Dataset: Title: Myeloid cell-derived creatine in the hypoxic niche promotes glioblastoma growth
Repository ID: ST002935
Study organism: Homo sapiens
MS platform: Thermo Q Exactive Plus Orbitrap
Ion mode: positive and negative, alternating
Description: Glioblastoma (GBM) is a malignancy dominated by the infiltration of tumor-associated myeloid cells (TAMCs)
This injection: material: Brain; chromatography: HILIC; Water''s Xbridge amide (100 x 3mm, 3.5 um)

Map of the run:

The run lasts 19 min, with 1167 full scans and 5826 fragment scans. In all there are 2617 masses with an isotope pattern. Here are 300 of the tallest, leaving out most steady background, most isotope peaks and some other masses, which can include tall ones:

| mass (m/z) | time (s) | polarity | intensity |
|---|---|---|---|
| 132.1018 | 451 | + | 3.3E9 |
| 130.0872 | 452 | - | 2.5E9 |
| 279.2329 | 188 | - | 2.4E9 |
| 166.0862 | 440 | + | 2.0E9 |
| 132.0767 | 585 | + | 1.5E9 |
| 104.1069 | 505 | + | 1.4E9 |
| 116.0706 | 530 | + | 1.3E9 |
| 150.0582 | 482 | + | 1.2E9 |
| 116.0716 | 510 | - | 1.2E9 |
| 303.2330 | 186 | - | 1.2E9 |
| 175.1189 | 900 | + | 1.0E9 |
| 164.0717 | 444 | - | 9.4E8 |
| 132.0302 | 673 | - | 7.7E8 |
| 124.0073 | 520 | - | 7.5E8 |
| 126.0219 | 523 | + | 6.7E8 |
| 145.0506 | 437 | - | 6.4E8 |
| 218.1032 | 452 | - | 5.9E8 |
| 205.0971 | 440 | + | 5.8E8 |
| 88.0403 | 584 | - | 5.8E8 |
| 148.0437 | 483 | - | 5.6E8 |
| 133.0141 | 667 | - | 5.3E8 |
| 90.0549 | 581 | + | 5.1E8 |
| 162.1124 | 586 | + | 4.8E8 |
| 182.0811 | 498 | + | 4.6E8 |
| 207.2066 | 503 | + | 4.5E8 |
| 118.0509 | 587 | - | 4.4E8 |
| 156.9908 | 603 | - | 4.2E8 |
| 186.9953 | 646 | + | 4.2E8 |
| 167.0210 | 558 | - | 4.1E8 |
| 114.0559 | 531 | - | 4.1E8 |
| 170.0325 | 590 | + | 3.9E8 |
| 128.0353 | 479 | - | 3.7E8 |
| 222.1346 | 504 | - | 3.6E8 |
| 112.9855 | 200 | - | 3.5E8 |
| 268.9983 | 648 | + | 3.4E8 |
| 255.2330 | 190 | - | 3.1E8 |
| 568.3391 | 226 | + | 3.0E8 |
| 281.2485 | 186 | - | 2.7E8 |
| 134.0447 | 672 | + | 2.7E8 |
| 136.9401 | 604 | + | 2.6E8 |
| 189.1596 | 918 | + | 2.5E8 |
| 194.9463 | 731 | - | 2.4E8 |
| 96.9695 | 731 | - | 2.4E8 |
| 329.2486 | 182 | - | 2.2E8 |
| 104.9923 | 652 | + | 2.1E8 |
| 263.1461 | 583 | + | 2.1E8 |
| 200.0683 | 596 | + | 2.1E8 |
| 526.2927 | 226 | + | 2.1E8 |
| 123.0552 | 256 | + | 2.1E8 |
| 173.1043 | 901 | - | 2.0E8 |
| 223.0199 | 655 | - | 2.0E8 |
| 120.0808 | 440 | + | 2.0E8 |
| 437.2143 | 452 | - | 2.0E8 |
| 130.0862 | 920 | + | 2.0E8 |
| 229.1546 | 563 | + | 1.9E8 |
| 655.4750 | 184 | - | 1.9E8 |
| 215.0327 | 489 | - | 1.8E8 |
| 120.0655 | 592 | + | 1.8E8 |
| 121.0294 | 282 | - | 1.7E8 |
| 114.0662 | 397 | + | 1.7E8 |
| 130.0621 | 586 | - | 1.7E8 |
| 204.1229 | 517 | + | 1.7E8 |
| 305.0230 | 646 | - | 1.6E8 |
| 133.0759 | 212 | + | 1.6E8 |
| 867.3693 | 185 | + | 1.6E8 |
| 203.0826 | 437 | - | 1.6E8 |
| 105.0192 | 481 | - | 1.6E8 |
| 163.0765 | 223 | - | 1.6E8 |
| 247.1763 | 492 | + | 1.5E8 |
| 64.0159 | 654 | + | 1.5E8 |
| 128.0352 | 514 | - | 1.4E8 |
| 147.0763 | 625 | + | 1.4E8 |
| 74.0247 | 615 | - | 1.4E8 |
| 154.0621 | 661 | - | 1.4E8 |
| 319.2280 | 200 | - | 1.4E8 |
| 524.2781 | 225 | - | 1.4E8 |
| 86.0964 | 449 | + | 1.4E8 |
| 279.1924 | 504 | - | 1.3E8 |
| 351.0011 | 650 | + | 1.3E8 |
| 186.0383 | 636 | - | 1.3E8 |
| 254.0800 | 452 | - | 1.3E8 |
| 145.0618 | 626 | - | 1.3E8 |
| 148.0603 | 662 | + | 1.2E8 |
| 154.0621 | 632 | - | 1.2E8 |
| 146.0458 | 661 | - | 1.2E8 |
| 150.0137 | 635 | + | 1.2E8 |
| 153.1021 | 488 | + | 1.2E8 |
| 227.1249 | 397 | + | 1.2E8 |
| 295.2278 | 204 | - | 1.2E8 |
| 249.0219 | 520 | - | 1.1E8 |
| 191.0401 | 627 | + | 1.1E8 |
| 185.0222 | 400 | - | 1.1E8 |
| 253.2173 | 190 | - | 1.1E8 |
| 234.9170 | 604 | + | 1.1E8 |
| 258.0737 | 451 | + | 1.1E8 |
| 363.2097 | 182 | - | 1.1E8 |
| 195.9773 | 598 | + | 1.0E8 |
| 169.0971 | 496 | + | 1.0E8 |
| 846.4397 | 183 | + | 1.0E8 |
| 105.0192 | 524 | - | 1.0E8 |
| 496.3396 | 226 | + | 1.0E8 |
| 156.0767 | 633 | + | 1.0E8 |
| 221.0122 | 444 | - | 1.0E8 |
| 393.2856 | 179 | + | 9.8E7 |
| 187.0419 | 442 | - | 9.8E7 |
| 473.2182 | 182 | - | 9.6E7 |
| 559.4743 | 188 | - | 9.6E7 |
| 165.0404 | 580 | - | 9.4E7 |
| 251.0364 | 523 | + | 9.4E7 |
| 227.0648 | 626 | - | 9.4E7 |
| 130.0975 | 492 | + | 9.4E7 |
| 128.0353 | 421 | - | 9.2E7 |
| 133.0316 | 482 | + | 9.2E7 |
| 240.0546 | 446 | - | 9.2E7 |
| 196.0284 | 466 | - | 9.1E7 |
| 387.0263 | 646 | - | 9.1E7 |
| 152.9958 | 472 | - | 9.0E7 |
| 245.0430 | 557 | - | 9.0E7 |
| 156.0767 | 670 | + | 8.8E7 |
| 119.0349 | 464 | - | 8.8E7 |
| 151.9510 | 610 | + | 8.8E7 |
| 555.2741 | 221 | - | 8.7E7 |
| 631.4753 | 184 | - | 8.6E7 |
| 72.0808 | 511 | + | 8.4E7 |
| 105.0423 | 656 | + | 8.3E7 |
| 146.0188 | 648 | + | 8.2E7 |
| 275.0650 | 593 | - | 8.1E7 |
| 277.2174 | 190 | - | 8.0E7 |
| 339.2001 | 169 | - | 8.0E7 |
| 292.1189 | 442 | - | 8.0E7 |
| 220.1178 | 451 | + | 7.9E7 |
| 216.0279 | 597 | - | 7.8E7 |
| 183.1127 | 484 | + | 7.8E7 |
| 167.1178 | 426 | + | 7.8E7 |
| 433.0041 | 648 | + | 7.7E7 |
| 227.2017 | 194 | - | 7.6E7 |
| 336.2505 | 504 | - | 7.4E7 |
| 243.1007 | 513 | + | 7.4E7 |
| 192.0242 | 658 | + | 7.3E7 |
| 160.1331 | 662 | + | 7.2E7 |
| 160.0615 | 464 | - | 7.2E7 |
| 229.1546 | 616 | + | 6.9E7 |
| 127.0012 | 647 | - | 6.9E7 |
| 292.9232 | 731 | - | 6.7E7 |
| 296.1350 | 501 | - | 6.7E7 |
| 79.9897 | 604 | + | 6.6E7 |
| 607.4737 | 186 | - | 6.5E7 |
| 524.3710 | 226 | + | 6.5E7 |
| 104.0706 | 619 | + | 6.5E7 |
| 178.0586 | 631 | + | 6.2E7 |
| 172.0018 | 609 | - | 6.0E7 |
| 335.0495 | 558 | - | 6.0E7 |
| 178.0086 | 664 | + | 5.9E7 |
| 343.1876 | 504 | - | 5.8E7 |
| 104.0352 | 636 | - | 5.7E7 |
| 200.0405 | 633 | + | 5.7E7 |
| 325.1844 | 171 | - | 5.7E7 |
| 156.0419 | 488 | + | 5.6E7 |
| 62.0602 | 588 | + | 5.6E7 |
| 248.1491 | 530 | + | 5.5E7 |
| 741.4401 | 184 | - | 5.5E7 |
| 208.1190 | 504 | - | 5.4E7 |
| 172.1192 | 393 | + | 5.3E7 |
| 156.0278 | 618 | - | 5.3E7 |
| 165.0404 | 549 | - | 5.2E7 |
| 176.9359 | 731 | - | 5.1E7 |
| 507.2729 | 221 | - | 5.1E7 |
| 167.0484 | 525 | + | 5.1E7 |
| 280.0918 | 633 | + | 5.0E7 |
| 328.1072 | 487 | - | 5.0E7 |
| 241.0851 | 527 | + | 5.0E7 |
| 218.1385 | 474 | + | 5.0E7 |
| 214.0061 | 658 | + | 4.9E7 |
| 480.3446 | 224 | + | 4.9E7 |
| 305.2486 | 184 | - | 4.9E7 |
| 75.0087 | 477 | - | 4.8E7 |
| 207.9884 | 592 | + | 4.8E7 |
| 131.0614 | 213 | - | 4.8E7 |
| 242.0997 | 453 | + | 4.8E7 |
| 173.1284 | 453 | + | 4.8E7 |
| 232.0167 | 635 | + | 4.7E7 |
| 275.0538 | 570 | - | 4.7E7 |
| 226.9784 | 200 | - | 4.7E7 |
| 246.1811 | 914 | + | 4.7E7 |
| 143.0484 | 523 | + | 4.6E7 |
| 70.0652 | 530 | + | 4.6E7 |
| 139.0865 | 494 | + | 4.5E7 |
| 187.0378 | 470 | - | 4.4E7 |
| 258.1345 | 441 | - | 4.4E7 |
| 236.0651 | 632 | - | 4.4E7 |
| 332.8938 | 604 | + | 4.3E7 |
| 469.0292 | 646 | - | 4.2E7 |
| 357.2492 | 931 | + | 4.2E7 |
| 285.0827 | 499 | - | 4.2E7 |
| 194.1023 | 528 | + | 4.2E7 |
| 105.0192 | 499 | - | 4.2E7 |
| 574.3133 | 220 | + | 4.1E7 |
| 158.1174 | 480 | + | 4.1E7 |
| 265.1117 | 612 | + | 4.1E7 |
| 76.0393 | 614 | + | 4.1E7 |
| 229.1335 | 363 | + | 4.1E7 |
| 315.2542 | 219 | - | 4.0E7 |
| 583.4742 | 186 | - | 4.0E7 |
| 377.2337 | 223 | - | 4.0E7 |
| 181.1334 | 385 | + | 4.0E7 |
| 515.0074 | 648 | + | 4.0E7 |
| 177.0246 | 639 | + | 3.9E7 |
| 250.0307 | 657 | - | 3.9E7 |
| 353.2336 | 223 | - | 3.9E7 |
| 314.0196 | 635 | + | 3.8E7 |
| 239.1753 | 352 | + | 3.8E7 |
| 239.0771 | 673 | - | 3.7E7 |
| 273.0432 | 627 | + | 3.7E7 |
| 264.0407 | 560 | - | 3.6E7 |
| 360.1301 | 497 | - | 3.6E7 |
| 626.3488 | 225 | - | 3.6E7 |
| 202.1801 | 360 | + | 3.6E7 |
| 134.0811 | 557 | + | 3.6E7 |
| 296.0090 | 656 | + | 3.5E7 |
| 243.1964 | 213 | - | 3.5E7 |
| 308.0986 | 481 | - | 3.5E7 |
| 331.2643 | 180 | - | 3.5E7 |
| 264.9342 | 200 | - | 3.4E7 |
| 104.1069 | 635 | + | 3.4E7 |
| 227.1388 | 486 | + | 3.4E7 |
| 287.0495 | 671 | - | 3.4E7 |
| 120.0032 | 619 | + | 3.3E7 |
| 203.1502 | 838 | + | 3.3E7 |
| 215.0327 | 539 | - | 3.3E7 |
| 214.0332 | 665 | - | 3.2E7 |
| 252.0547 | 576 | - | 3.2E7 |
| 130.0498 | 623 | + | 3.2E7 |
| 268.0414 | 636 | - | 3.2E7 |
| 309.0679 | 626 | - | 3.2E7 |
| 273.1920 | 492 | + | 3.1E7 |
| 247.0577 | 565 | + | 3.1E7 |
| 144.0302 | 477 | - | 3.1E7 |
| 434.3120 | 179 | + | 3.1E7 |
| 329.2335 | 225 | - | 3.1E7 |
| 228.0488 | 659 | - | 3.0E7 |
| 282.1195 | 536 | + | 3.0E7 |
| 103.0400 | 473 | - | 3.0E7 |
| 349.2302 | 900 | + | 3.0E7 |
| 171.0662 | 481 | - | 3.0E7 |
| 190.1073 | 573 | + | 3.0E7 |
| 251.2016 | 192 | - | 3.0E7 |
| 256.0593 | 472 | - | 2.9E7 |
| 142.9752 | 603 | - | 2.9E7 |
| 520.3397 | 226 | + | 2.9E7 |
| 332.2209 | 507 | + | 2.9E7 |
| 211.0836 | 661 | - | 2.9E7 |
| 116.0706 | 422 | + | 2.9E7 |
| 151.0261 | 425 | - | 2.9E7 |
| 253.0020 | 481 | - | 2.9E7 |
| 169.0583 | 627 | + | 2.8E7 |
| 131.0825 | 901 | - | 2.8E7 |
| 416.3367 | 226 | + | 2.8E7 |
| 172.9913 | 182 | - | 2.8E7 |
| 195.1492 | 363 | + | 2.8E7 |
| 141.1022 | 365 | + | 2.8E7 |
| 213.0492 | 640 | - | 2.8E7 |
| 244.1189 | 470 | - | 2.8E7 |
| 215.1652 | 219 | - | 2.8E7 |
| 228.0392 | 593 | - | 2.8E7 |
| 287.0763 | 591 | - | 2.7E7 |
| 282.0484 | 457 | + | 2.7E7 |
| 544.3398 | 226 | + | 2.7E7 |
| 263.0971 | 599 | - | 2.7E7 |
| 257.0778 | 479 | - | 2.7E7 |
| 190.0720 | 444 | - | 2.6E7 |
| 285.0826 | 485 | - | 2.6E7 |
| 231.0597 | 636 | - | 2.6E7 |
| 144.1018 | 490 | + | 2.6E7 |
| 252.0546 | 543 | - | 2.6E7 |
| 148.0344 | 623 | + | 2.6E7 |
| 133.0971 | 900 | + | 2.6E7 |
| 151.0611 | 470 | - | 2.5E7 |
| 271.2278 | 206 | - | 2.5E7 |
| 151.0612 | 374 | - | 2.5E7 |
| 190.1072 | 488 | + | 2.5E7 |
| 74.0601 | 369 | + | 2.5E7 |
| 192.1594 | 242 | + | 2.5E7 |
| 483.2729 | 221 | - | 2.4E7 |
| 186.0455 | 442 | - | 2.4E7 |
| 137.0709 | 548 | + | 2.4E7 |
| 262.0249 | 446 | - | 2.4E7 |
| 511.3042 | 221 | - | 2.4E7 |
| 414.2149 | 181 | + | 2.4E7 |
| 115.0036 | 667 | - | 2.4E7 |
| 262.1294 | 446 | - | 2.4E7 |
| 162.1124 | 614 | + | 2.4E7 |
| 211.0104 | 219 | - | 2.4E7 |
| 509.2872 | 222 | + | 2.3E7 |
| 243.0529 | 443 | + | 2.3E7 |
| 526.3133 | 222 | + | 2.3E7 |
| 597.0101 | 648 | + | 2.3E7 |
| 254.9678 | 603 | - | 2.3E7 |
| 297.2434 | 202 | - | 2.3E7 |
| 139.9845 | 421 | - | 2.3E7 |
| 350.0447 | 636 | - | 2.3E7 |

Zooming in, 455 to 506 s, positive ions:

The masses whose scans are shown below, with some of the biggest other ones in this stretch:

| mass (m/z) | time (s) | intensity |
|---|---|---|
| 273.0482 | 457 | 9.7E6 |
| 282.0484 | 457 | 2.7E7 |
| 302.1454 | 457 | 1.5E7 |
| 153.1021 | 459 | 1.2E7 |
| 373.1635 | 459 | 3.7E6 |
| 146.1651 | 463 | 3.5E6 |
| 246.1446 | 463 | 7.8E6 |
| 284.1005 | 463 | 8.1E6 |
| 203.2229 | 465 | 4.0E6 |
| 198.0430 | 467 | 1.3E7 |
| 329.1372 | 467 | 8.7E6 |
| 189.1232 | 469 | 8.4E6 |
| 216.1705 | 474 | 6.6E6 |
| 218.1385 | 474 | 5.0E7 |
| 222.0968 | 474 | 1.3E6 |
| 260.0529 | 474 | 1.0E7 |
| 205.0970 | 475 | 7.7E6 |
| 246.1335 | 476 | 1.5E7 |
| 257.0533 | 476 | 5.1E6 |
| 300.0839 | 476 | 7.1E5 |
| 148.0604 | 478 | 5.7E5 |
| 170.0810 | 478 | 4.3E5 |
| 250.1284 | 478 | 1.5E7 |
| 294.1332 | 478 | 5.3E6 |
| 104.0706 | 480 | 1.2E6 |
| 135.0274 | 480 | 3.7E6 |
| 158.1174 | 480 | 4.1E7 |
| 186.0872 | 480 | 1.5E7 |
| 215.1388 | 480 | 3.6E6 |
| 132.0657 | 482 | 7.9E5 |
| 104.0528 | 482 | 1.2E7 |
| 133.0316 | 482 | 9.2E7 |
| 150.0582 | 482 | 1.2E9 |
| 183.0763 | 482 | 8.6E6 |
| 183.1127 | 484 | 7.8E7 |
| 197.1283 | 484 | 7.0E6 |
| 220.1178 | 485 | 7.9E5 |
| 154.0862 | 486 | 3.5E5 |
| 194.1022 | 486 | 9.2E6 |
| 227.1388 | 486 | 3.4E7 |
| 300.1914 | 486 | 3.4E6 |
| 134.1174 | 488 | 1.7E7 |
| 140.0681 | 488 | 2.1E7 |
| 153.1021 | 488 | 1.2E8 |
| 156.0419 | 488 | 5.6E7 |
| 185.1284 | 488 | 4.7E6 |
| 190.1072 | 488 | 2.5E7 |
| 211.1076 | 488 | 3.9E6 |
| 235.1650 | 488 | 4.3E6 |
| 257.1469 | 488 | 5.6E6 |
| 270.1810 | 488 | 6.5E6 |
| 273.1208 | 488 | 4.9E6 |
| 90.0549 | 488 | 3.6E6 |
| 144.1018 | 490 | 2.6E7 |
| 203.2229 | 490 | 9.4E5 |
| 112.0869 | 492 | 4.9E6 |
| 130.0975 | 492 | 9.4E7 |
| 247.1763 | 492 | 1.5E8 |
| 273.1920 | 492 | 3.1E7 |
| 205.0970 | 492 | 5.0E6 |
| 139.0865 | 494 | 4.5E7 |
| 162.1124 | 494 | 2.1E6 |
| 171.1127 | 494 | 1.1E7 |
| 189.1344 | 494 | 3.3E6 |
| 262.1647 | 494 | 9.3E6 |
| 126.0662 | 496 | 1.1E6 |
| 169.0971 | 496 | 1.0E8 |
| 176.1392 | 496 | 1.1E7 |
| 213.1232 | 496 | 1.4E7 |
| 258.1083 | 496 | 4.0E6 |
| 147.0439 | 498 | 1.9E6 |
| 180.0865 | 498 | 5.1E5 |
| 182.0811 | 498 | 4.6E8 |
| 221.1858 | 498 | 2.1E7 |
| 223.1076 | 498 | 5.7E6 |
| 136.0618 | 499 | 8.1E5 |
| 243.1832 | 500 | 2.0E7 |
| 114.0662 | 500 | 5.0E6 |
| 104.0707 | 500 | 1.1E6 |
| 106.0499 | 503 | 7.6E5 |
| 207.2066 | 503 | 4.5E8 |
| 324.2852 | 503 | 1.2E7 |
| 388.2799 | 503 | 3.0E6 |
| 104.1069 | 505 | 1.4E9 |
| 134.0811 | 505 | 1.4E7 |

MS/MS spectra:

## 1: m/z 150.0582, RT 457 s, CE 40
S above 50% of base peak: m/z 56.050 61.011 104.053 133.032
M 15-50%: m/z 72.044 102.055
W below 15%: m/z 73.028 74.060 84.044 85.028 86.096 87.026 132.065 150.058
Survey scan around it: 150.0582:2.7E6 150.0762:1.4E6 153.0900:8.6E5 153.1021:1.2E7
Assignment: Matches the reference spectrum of Methionine. Formula C5H11NO2S, ion [M+H]+, structure CSCCC(N)C(=O)O. Compound class: Organic acids and derivatives / Carboxylic acids and derivatives.
Fragment ions: 56.050 C3H6N+ loss of C2H6O2S; 61.011 C2H5S+ loss of C3H7NO2; 74.060 C3H8NO+ loss of C2H4OS; 84.044 C4H6NO+; 85.028 C4H5O2+; 87.026 C4H7S+ loss of CH5NO2; 102.055 C4H8NO2+ loss of CH4S; 104.053 C4H10NS+ loss of CH2O2; 133.032 C5H9O2S+ loss of NH3; 150.058 precursor

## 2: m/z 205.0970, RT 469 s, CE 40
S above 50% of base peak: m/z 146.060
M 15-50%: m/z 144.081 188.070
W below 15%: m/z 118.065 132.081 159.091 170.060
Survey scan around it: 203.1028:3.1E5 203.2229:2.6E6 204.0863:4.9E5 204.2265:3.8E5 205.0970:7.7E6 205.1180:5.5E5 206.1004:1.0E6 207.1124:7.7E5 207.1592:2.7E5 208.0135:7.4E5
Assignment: Level 2: Tryptophan | C11H12N2O2 | [M+H]+ | NC(Cc1c[nH]c2ccccc12)C(=O)O. Belongs to Organoheterocyclic compounds / Indoles and derivatives.
Fragment ions: 118.065 C8H8N+ (piece *c1c[nH]c2ccccc12); 132.081 C9H10N+ (piece *Cc1c[nH]c2ccccc12); 144.081 C10H10N+ loss of CH3NO2; 146.060 C9H8NO+ loss of C2H5NO; 159.091 C10H11N2+ tryptophan immonium; 170.060 C11H8NO+ loss of H2O + NH3; 188.070 C11H10NO2+ loss of NH3

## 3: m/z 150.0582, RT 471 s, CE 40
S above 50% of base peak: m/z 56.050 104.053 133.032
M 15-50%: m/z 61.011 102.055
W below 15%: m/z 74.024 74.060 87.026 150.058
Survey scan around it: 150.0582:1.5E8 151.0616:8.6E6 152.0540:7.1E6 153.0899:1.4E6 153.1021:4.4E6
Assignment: Level 2: Methionine | C5H11NO2S | [M+H]+ | OC(=O)C(N)CCSC. (Carboxylic acids and derivatives).
Fragment ions: 56.050 C3H6N+ loss of C2H6O2S; 61.011 C2H5S+ loss of C3H7NO2; 74.024 C2H4NO2+ loss of C3H8S; 74.060 C3H8NO+ loss of C2H4OS; 87.026 C4H7S+ loss of CH5NO2; 102.055 C4H8NO2+ loss of CH4S; 104.053 C4H10NS+ loss of CH2O2; 133.032 C5H9O2S+ loss of NH3; 150.058 precursor

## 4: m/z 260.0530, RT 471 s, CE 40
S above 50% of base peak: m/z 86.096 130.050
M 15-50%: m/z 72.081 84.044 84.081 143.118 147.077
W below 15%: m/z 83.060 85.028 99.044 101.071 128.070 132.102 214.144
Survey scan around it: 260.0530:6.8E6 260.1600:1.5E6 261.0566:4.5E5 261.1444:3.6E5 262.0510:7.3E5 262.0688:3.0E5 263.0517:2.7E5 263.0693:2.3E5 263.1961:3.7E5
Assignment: Fragments with one fitting formula: 130.050 C5H8NO3+, 101.071 C4H9N2O+, 99.044 C5H7O2+, 85.028 C4H5O2+, 84.044 C4H6NO+, 83.060 C4H7N2+, 72.081 C4H10N+. Commonly read as 84.044 (glutamate or glutamine fragment), though other structures fit. No formula scored well. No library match.

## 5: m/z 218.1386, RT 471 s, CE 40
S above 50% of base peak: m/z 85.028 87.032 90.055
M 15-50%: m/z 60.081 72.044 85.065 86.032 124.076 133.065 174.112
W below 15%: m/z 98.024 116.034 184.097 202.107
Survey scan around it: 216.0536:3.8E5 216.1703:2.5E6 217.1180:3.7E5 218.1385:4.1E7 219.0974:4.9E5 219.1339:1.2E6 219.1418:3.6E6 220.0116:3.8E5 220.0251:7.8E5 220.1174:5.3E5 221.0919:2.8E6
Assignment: Composition C10H20NO4+; not identified further. (p = 1.00).
Fragment ions: 60.081 C3H10N+; 72.044 C3H6NO+; 85.028 C4H5O2+; 85.065 C5H9O+; 90.055 C3H8NO2+; 98.024 C4H4NO2+; 116.034 C4H6NO3+; 124.076 C7H10NO+; 133.065 C9H9O+; 174.112 C8H16NO3+ loss of C2H4O; 184.097 C9H14NO3+; 202.107 C9H16NO4+ loss of CH4

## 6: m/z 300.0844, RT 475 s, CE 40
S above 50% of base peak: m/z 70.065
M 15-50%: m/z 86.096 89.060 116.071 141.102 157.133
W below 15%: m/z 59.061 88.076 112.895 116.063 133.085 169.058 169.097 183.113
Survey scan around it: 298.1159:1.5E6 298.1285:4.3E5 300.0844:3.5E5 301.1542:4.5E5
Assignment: Fragments with one fitting formula: 169.097 C8H13N2O2+, 141.102 C7H13N2O+, 116.071 C5H10NO2+, 89.060 C4H9O2+, 88.076 C4H10NO+, 86.096 C5H12N+, 70.065 C4H8N+, 59.061 C2H7N2+. Commonly read as 89.060 (polyethylene glycol unit), 86.096 (leucine or isoleucine immonium), 70.065 (proline immonium), though other structures fit. Ranked ion formulas (unconfirmed): C9H19NO8P+ 0.27. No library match.

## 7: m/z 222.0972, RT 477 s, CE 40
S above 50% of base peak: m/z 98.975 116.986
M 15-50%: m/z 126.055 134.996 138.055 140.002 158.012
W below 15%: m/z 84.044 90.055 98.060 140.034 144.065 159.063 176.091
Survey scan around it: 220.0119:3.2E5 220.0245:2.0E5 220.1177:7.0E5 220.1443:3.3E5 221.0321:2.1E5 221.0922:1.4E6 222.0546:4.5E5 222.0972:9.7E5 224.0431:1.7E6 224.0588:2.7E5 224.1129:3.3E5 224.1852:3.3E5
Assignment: Composition C8H16NO6+; not identified further. Some main peaks are unassigned, so the spectrum may be mixed.

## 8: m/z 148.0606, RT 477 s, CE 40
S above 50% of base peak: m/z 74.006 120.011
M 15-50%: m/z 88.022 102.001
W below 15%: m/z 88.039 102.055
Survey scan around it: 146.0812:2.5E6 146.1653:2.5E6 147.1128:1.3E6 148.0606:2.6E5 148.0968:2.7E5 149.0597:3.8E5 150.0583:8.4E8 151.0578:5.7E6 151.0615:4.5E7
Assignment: Composition C5H10NO4+; not identified further. Some main peaks are unassigned, so the spectrum may be mixed. The spectrum may be mixed.

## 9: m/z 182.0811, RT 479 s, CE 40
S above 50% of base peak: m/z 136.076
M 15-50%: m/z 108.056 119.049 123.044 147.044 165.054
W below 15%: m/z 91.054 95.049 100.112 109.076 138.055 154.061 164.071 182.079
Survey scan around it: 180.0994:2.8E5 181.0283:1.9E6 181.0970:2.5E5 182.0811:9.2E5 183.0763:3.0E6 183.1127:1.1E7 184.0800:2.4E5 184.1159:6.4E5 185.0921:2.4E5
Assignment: C9H11NO3, [M+H]+: Tyrosine or an isomer (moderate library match). NC(Cc1ccc(O)cc1)C(=O)O. Compound class: Organic acids and derivatives / Carboxylic acids and derivatives.
Fragment ions: 91.054 C7H7+ loss of C2H5NO3; 95.049 C6H7O+ loss of C3H5NO2; 119.049 C8H7O+ loss of CH5NO2; 123.044 C7H7O2+ loss of C2H5NO; 136.076 C8H10NO+ loss of CH2O2; 147.044 C9H7O2+ loss of H2O + NH3; 165.054 C9H9O3+ loss of NH3; 182.079 precursor

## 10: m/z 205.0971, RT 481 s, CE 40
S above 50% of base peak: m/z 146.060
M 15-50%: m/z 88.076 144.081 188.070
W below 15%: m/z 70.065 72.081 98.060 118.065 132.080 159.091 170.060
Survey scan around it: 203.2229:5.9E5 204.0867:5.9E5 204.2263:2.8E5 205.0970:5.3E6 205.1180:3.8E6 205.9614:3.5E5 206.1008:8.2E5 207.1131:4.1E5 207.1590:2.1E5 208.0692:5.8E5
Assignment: [M+H]+ of C11H12N2O2; a weak lead is Tryptophan, NC(Cc1c[nH]c2ccccc12)C(=O)O or something close to it. (p = 0.63). Class: Indoles and derivatives.
Possible structures for C11H12N2O2 [M+H]+ (probability): Tryptophan, NC(Cc1c[nH]c2ccccc12)C(=O)O (25%); not listed (75%)
Fragment ions: 70.065 C4H8N+; 98.060 C5H8NO+; 118.065 C8H8N+ loss of C3H5NO2; 132.080 C9H10N+ loss of C2H3NO2; 144.081 C10H10N+ loss of CH3NO2; 146.060 C9H8NO+ loss of C2H5NO; 159.091 C10H11N2+ loss of CH2O2; 170.060 C11H8NO+ loss of H2O + NH3; 188.070 C11H10NO2+ loss of NH3

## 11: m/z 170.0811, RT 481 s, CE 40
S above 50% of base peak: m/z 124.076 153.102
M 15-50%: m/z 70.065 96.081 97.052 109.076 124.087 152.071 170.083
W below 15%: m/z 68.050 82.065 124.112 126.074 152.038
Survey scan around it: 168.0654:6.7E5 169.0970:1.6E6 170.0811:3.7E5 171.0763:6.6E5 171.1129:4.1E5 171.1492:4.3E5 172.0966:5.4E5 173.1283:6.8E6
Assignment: Composition C8H12NO3+; not identified further. (p = 0.95).
Fragment ions: 68.050 C4H6N+; 70.065 C4H8N+; 82.065 C5H8N+ loss of C3H4O3; 96.081 C6H10N+ loss of C2H2O3; 124.076 C7H10NO+ loss of CH2O2; 152.071 C8H10NO2+ loss of H2O; 170.083 precursor

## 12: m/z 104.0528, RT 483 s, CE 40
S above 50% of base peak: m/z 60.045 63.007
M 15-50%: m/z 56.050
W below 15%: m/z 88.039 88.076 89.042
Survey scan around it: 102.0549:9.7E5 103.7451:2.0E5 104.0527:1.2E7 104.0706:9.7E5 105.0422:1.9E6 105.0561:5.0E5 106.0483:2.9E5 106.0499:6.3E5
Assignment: Appears at about the same time as scan 3, whose fragments include this mass, so it may be a piece broken off in the ion source. Going by this scan only: Best ion formula, uncertain: C4H10NS+. Possibly formed in the source. Some main peaks are unassigned, so the spectrum may be mixed.

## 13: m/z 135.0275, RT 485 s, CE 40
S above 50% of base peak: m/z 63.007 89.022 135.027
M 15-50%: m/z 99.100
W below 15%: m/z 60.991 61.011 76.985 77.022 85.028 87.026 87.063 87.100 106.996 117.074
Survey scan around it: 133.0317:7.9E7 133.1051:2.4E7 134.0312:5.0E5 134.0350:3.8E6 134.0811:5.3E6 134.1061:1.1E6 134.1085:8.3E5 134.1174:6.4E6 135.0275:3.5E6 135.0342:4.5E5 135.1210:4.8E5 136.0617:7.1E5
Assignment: Precursor loses CH2O2 to 89.022. Fragments with one fitting formula: 85.028 C4H5O2+. No formula scored well. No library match.

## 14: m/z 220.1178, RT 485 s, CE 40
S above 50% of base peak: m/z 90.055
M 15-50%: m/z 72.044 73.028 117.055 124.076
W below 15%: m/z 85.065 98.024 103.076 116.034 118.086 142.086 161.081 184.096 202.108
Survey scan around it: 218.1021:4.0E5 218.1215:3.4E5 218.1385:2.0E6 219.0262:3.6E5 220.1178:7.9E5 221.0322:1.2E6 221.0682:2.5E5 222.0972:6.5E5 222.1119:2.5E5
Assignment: C9H18NO5+; most likely C9H17NO5 as [M+H]+. No structure assigned. (p = 0.95).
Possible structures for C9H17NO5 [M+H]+ (probability): pantothenic acid, CC(C)(CO)C(O)C(=O)NCCC(=O)O (42%); not listed (58%)
Fragment ions: 72.044 C3H6NO+; 73.028 C3H5O2+; 85.065 C5H9O+; 90.055 C3H8NO2+; 98.024 C4H4NO2+; 103.076 C5H11O2+; 116.034 C4H6NO3+; 117.055 C5H9O3+; 118.086 C5H12NO2+; 124.076 C7H10NO+; 142.086 C7H12NO2+ loss of C2H6O3; 161.081 C7H13O4+ loss of C2H5NO; 184.096 C9H14NO3+ loss of 2 H2O; 202.108 C9H16NO4+ loss of H2O

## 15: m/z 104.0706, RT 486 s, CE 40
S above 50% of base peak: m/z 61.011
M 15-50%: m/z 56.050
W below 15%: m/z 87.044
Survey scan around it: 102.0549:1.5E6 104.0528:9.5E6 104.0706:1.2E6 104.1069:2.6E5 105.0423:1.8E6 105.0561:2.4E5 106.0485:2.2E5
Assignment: C4H10NO2+; most likely C4H9NO2 as [M+H]+. No structure assigned. Some main peaks are unassigned, so the spectrum may be mixed. The spectrum may be mixed.

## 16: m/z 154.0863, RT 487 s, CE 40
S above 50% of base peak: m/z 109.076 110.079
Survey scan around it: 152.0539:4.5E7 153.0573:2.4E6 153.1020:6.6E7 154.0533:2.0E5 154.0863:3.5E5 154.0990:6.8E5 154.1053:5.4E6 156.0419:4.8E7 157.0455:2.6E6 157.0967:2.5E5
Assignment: Best ion formula, uncertain: C8H12NO2+. The spectrum may be mixed.

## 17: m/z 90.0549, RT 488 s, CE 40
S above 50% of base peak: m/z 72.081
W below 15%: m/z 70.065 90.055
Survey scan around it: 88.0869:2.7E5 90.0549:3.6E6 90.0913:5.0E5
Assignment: Composition C3H8NO2+; not identified further. Some main peaks are unassigned, so the spectrum may be mixed.

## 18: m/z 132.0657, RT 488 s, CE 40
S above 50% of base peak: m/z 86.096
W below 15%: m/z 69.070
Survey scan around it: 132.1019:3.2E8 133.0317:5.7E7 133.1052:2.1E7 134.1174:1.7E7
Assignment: Composition C5H10NO3+; not identified further. This scan alone may not settle the call. Some main peaks are unassigned, so the spectrum may be mixed. The spectrum may be mixed.

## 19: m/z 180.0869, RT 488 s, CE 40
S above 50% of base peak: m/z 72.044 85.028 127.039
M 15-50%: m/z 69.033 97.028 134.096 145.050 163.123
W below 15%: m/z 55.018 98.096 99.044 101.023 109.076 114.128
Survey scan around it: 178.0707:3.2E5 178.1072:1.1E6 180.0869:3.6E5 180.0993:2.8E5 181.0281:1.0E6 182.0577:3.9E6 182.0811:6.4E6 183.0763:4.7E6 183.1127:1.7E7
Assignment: Best ion formula, uncertain: C6H14NO5+. (p = 0.88).
Possible structures for C6H13NO5 [M+H]+ (probability): Kanosamine, NC(C(O)C=O)C(O)C(O)CO (11%); 2-amino-3,4,5,6-tetrahydroxyhexanal, NC(C=O)C(O)C(O)C(O)CO (9%); 2-amino-2,5-bis(hydroxymethyl)oxolane-3,4-diol, NC1(CO)OC(CO)C(O)C1O (8%); not listed (72%)
Fragment ions: 55.018 C3H3O+; 69.033 C4H5O+; 72.044 C3H6NO+; 85.028 C4H5O2+; 97.028 C5H5O2+; 99.044 C5H7O2+; 101.023 C4H5O3+; 127.039 C6H7O3+ loss of 2 H2O + NH3; 145.050 C6H9O4+ loss of H2O + NH3

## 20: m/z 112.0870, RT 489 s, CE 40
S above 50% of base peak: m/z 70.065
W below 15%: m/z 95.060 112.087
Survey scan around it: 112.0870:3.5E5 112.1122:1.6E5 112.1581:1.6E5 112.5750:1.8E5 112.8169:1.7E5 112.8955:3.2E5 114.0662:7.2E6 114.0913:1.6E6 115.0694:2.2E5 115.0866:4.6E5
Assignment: C5H10N3+; most likely C5H9N3 as [M+H]+. No structure assigned. (p = 0.90) The spectrum may be mixed.
Possible structures for C5H9N3 [M+H]+ (probability): 2,5-dihydropyrrole-1-carboximidamide, N=C(N)N1CC=CC1 (23%); 5-imino-3,4-dihydro-2H-pyridin-6-amine, N=C1CCCN=C1N (13%); 6-methyl-4,5-dihydropyrimidin-2-amine, CC1=NC(N)=NCC1 (7%); not listed (57%)
Fragment ions: 70.065 C4H8N+ loss of CH2N2; 95.060 C5H7N2+ loss of NH3; 112.087 precursor

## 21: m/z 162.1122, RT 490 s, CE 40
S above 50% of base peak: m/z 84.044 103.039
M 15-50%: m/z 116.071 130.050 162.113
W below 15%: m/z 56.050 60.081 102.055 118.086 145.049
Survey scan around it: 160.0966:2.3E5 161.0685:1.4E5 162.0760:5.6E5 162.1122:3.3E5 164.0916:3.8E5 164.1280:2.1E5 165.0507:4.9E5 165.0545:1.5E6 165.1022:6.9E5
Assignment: Composition C7H16NO3+; not identified further. (p = 1.00). Class: Organonitrogen compounds.
Fragment ions: 56.050 C3H6N+; 60.081 C3H10N+; 84.044 C4H6NO+; 102.055 C4H8NO2+ loss of C3H8O; 103.039 C4H7O3+ loss of C3H9N; 116.071 C5H10NO2+ loss of C2H6O; 118.086 C5H12NO2+ loss of C2H4O; 162.113 precursor

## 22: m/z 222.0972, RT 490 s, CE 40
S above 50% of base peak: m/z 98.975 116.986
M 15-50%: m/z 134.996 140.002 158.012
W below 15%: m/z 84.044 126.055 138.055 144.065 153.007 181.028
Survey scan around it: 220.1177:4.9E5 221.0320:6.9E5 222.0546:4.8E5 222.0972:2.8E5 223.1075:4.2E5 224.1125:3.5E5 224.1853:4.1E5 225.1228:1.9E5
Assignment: Best ion formula, uncertain: C8H16NO6+. This spectrum alone may not be enough to confirm it. Some main peaks are unassigned, so the spectrum may be mixed. The spectrum may be mixed.

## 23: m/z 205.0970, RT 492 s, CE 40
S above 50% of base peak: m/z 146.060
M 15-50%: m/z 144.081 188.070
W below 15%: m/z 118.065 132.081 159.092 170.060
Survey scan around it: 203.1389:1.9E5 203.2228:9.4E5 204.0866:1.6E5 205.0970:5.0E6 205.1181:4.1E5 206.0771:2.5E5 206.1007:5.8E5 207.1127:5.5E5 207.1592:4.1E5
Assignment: Likely Tryptophan, NC(Cc1c[nH]c2ccccc12)C(=O)O or a close isomer (C11H12N2O2, [M+H]+). (p = 0.82). Class: Indoles and derivatives.
Possible structures for C11H12N2O2 [M+H]+ (probability): Tryptophan, NC(Cc1c[nH]c2ccccc12)C(=O)O (41%); not listed (59%)
Fragment ions: 118.065 C8H8N+ loss of C3H5NO2; 132.081 C9H10N+ loss of C2H3NO2; 144.081 C10H10N+ loss of CH3NO2; 146.060 C9H8NO+ loss of C2H5NO; 159.092 C10H11N2+ loss of CH2O2; 170.060 C11H8NO+ loss of H2O + NH3; 188.070 C11H10NO2+ loss of NH3

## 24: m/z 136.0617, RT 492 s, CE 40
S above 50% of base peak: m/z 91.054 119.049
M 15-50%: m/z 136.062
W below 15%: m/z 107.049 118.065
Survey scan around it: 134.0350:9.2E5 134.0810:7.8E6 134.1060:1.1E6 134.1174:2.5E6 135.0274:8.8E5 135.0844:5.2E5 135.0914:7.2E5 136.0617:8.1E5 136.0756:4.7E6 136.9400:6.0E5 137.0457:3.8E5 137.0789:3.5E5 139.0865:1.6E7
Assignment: Composition C5H6N5+; not identified further. Some main peaks are unassigned, so the spectrum may be mixed. The spectrum may be mixed.

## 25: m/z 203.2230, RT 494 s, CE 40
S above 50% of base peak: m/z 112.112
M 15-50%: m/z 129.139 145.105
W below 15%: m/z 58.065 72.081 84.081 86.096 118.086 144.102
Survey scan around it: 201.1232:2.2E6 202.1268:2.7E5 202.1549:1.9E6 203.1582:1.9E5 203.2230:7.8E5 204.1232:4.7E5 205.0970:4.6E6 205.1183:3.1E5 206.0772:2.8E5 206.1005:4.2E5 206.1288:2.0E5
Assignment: Composition C10H27N4+; not identified further. Some main peaks are unassigned, so the spectrum may be mixed.

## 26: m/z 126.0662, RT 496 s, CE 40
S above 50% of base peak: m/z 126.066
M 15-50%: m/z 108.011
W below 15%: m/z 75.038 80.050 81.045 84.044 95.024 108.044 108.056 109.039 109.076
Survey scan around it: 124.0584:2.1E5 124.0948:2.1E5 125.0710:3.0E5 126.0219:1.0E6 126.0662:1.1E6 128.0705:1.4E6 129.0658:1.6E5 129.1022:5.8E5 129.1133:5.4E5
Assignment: C5H8N3O+; most likely C5H7N3O as [M+H]+. No structure assigned.

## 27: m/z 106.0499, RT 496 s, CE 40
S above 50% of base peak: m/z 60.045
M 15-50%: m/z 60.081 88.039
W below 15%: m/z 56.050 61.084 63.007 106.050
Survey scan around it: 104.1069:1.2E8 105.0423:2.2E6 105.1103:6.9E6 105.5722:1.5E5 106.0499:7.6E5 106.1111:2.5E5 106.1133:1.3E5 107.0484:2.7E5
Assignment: [M+H]+ of C3H7NO3; best candidate, uncertain: SERINE, NC(CO)C(=O)O. (p = 0.54). Class: Carboxylic acids and derivatives.
Possible structures for C3H7NO3 [M+H]+ (probability): SERINE, NC(CO)C(=O)O (54%); not listed (46%)
Fragment ions: 60.045 C2H6NO+ loss of CH2O2; 88.039 C3H6NO2+ loss of H2O; 106.050 precursor

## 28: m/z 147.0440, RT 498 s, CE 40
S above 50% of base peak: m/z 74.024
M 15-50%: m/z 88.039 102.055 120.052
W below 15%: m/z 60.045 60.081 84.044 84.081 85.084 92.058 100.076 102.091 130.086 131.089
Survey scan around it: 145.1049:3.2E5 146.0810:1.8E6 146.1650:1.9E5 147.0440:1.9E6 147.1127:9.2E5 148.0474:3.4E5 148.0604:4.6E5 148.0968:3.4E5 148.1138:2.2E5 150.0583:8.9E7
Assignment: This mass peaks at the same time as that of scan 9, whose fragments include this mass, so it may be a piece formed before the scan. Without that clue: The ion at 74.024 would be the monomer if this is a proton-bound dimer. Fragments with one fitting formula: 84.081 C5H10N+. No formula scored well. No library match.

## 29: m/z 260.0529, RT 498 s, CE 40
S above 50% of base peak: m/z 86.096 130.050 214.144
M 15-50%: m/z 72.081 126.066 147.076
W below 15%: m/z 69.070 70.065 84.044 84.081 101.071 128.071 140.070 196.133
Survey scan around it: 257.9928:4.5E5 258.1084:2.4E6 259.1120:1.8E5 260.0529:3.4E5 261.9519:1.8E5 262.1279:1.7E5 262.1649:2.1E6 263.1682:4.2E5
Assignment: Fragments with one fitting formula: 140.070 C7H10NO2+, 130.050 C5H8NO3+, 126.066 C5H8N3O+, 101.071 C4H9N2O+, 84.044 C4H6NO+, 72.081 C4H10N+, 70.065 C4H8N+, 69.070 C5H9+. No formula scored well. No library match.

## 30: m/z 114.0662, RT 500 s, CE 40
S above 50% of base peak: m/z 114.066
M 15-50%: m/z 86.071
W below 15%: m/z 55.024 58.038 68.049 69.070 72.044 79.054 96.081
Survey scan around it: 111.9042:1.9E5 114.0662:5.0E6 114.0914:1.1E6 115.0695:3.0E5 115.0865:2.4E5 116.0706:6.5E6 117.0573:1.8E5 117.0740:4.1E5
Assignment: [M+H]+ of C4H7N3O; a weak lead is Creatinine, CN1CC(=O)NC1=N or something close to it. (p = 0.52). Class: Carboxylic acids and derivatives.
Possible structures (probability): Creatinine, CN1CC(=O)NC1=N as [M+H]+ (26%); Creatine, CN(CC(=O)O)C(=N)N as [M+H-H2O]+ (7%); not listed (67%)
Fragment ions: 72.044 C3H6NO+ loss of CH2N2; 86.071 C3H8N3+ loss of CO; 114.066 precursor

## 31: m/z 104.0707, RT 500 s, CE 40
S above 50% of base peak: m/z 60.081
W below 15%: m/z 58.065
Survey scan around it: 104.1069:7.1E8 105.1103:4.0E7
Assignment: C4H10NO2+; most likely C4H9NO2 as [M+H]+. No structure assigned. (p = 0.74) The spectrum may be mixed.
Fragment ions: 58.065 C3H8N+ loss of CH2O2; 60.081 C3H10N+ loss of CO2

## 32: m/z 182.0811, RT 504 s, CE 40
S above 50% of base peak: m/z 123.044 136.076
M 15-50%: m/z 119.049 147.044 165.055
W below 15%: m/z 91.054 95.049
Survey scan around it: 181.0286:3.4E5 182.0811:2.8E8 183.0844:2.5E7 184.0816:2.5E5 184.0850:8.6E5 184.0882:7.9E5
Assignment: Putatively Tyrosine (C9H11NO3, [M+H]+): NC(Cc1ccc(O)cc1)C(=O)O. Compound class: Carboxylic acids and derivatives.
Fragment ions: 91.054 C7H7+ loss of C2H5NO3; 95.049 C6H7O+ loss of C3H5NO2; 119.049 C8H7O+ loss of CH5NO2; 123.044 C7H7O2+ loss of C2H5NO; 136.076 C8H10NO+ loss of CH2O2; 147.044 C9H7O2+ loss of H2O + NH3; 165.055 C9H9O3+ loss of NH3

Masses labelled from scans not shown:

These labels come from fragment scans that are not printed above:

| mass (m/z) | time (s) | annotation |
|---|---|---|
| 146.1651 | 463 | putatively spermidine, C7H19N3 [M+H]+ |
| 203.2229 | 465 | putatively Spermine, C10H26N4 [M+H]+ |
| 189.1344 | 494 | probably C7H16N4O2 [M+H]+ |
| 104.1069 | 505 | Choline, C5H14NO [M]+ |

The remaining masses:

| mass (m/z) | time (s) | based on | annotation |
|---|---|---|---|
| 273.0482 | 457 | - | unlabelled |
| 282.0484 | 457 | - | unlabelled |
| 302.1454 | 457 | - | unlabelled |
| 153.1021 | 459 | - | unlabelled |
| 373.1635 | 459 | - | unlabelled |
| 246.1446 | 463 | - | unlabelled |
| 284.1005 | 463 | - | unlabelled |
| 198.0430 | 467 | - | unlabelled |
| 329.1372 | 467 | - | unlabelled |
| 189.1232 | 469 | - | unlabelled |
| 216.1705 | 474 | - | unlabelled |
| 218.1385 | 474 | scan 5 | C10H20NO4+ |
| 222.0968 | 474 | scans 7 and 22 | probably C8H16NO6+ (the spectrum may be mixed) |
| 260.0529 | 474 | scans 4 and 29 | unlabelled |
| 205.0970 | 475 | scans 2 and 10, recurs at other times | putatively Tryptophan, C11H12N2O2 [M+H]+ (perhaps background, or a peak's tail) |
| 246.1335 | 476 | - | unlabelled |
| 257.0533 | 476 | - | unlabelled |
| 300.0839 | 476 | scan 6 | unlabelled |
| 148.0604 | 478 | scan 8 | probably C5H10NO4+ (the spectrum may be mixed) |
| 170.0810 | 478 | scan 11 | C8H12NO3+ |
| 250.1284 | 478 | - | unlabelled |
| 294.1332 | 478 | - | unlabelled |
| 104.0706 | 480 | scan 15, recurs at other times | probably C4H9NO2 [M+H]+ (the spectrum may be mixed) (perhaps background, or a peak's tail) |
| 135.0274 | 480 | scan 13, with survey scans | probably an isotope peak of 133.0316 |
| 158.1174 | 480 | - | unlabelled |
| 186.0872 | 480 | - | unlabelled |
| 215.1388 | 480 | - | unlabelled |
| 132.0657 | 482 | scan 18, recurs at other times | probably C5H10NO3+ (the spectrum may be mixed) (perhaps background, or a peak's tail) |
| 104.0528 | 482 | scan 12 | tentatively C4H10NS+ (the spectrum may be mixed) |
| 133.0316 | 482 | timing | probably [M+H-NH3]+ of the molecule that gives 150.0582 (putatively Methionine) |
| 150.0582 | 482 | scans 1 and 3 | putatively Methionine, C5H11NO2S [M+H]+ |
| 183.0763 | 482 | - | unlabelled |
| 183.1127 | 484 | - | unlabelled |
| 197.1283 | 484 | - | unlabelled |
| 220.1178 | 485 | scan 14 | probably C9H17NO5 [M+H]+ |
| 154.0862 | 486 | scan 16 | tentatively C8H12NO2+ (the spectrum may be mixed) |
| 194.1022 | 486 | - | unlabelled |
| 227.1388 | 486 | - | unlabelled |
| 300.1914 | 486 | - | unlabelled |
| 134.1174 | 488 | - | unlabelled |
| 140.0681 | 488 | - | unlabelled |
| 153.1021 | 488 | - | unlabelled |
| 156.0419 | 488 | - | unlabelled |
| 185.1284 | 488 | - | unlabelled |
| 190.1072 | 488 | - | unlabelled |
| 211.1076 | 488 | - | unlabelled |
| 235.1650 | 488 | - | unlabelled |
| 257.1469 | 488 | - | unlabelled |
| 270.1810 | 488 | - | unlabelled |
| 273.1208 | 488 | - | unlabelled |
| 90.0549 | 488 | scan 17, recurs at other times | probably C3H8NO2+ (the spectrum may be mixed) (perhaps background, or a peak's tail) |
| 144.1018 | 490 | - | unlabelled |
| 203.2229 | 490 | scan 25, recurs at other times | probably C10H27N4+ (the spectrum may be mixed) (perhaps background, or a peak's tail) |
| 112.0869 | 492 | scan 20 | probably C5H9N3 [M+H]+ (the spectrum may be mixed) |
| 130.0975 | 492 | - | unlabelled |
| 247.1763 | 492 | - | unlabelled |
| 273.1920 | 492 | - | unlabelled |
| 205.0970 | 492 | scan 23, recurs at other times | likely Tryptophan or an isomer, C11H12N2O2 [M+H]+ (perhaps background, or a peak's tail) |
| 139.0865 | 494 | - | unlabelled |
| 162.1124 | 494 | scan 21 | C7H16NO3+ |
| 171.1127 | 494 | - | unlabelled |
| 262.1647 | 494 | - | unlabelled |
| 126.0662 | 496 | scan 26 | probably C5H7N3O [M+H]+ |
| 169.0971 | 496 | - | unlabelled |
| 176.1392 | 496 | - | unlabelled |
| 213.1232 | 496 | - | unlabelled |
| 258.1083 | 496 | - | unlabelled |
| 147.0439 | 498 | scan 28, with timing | probably an in-source fragment of the molecule that gives 182.0811 (putatively Tyrosine) |
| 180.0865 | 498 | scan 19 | tentatively C6H14NO5+ |
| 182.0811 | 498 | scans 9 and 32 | putatively Tyrosine, C9H11NO3 [M+H]+ |
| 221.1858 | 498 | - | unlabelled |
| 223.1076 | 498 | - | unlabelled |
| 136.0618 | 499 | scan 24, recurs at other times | probably C5H6N5+ (the spectrum may be mixed) (perhaps background, or a peak's tail) |
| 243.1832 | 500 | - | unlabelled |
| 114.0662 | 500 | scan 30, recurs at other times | tentatively Creatinine or an isomer, C4H7N3O [M+H]+ (perhaps background, or a peak's tail) |
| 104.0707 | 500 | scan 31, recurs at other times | probably C4H9NO2 [M+H]+ (the spectrum may be mixed) (perhaps background, or a peak's tail) |
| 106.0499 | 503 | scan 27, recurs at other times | tentatively SERINE, C3H7NO3 [M+H]+ (perhaps background, or a peak's tail) |
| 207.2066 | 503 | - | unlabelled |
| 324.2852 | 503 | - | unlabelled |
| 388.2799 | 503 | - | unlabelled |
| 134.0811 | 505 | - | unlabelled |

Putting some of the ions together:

- At 482 s, 2 masses probably come from one molecule, putatively Methionine (C5H11NO2S): 150.0582 [M+H]+ and 133.0316 [M+H-NH3]+.
- At 498 s, 2 masses probably come from one molecule, putatively Tyrosine (C9H11NO3): 182.0811 [M+H]+ and 147.0439 fragment.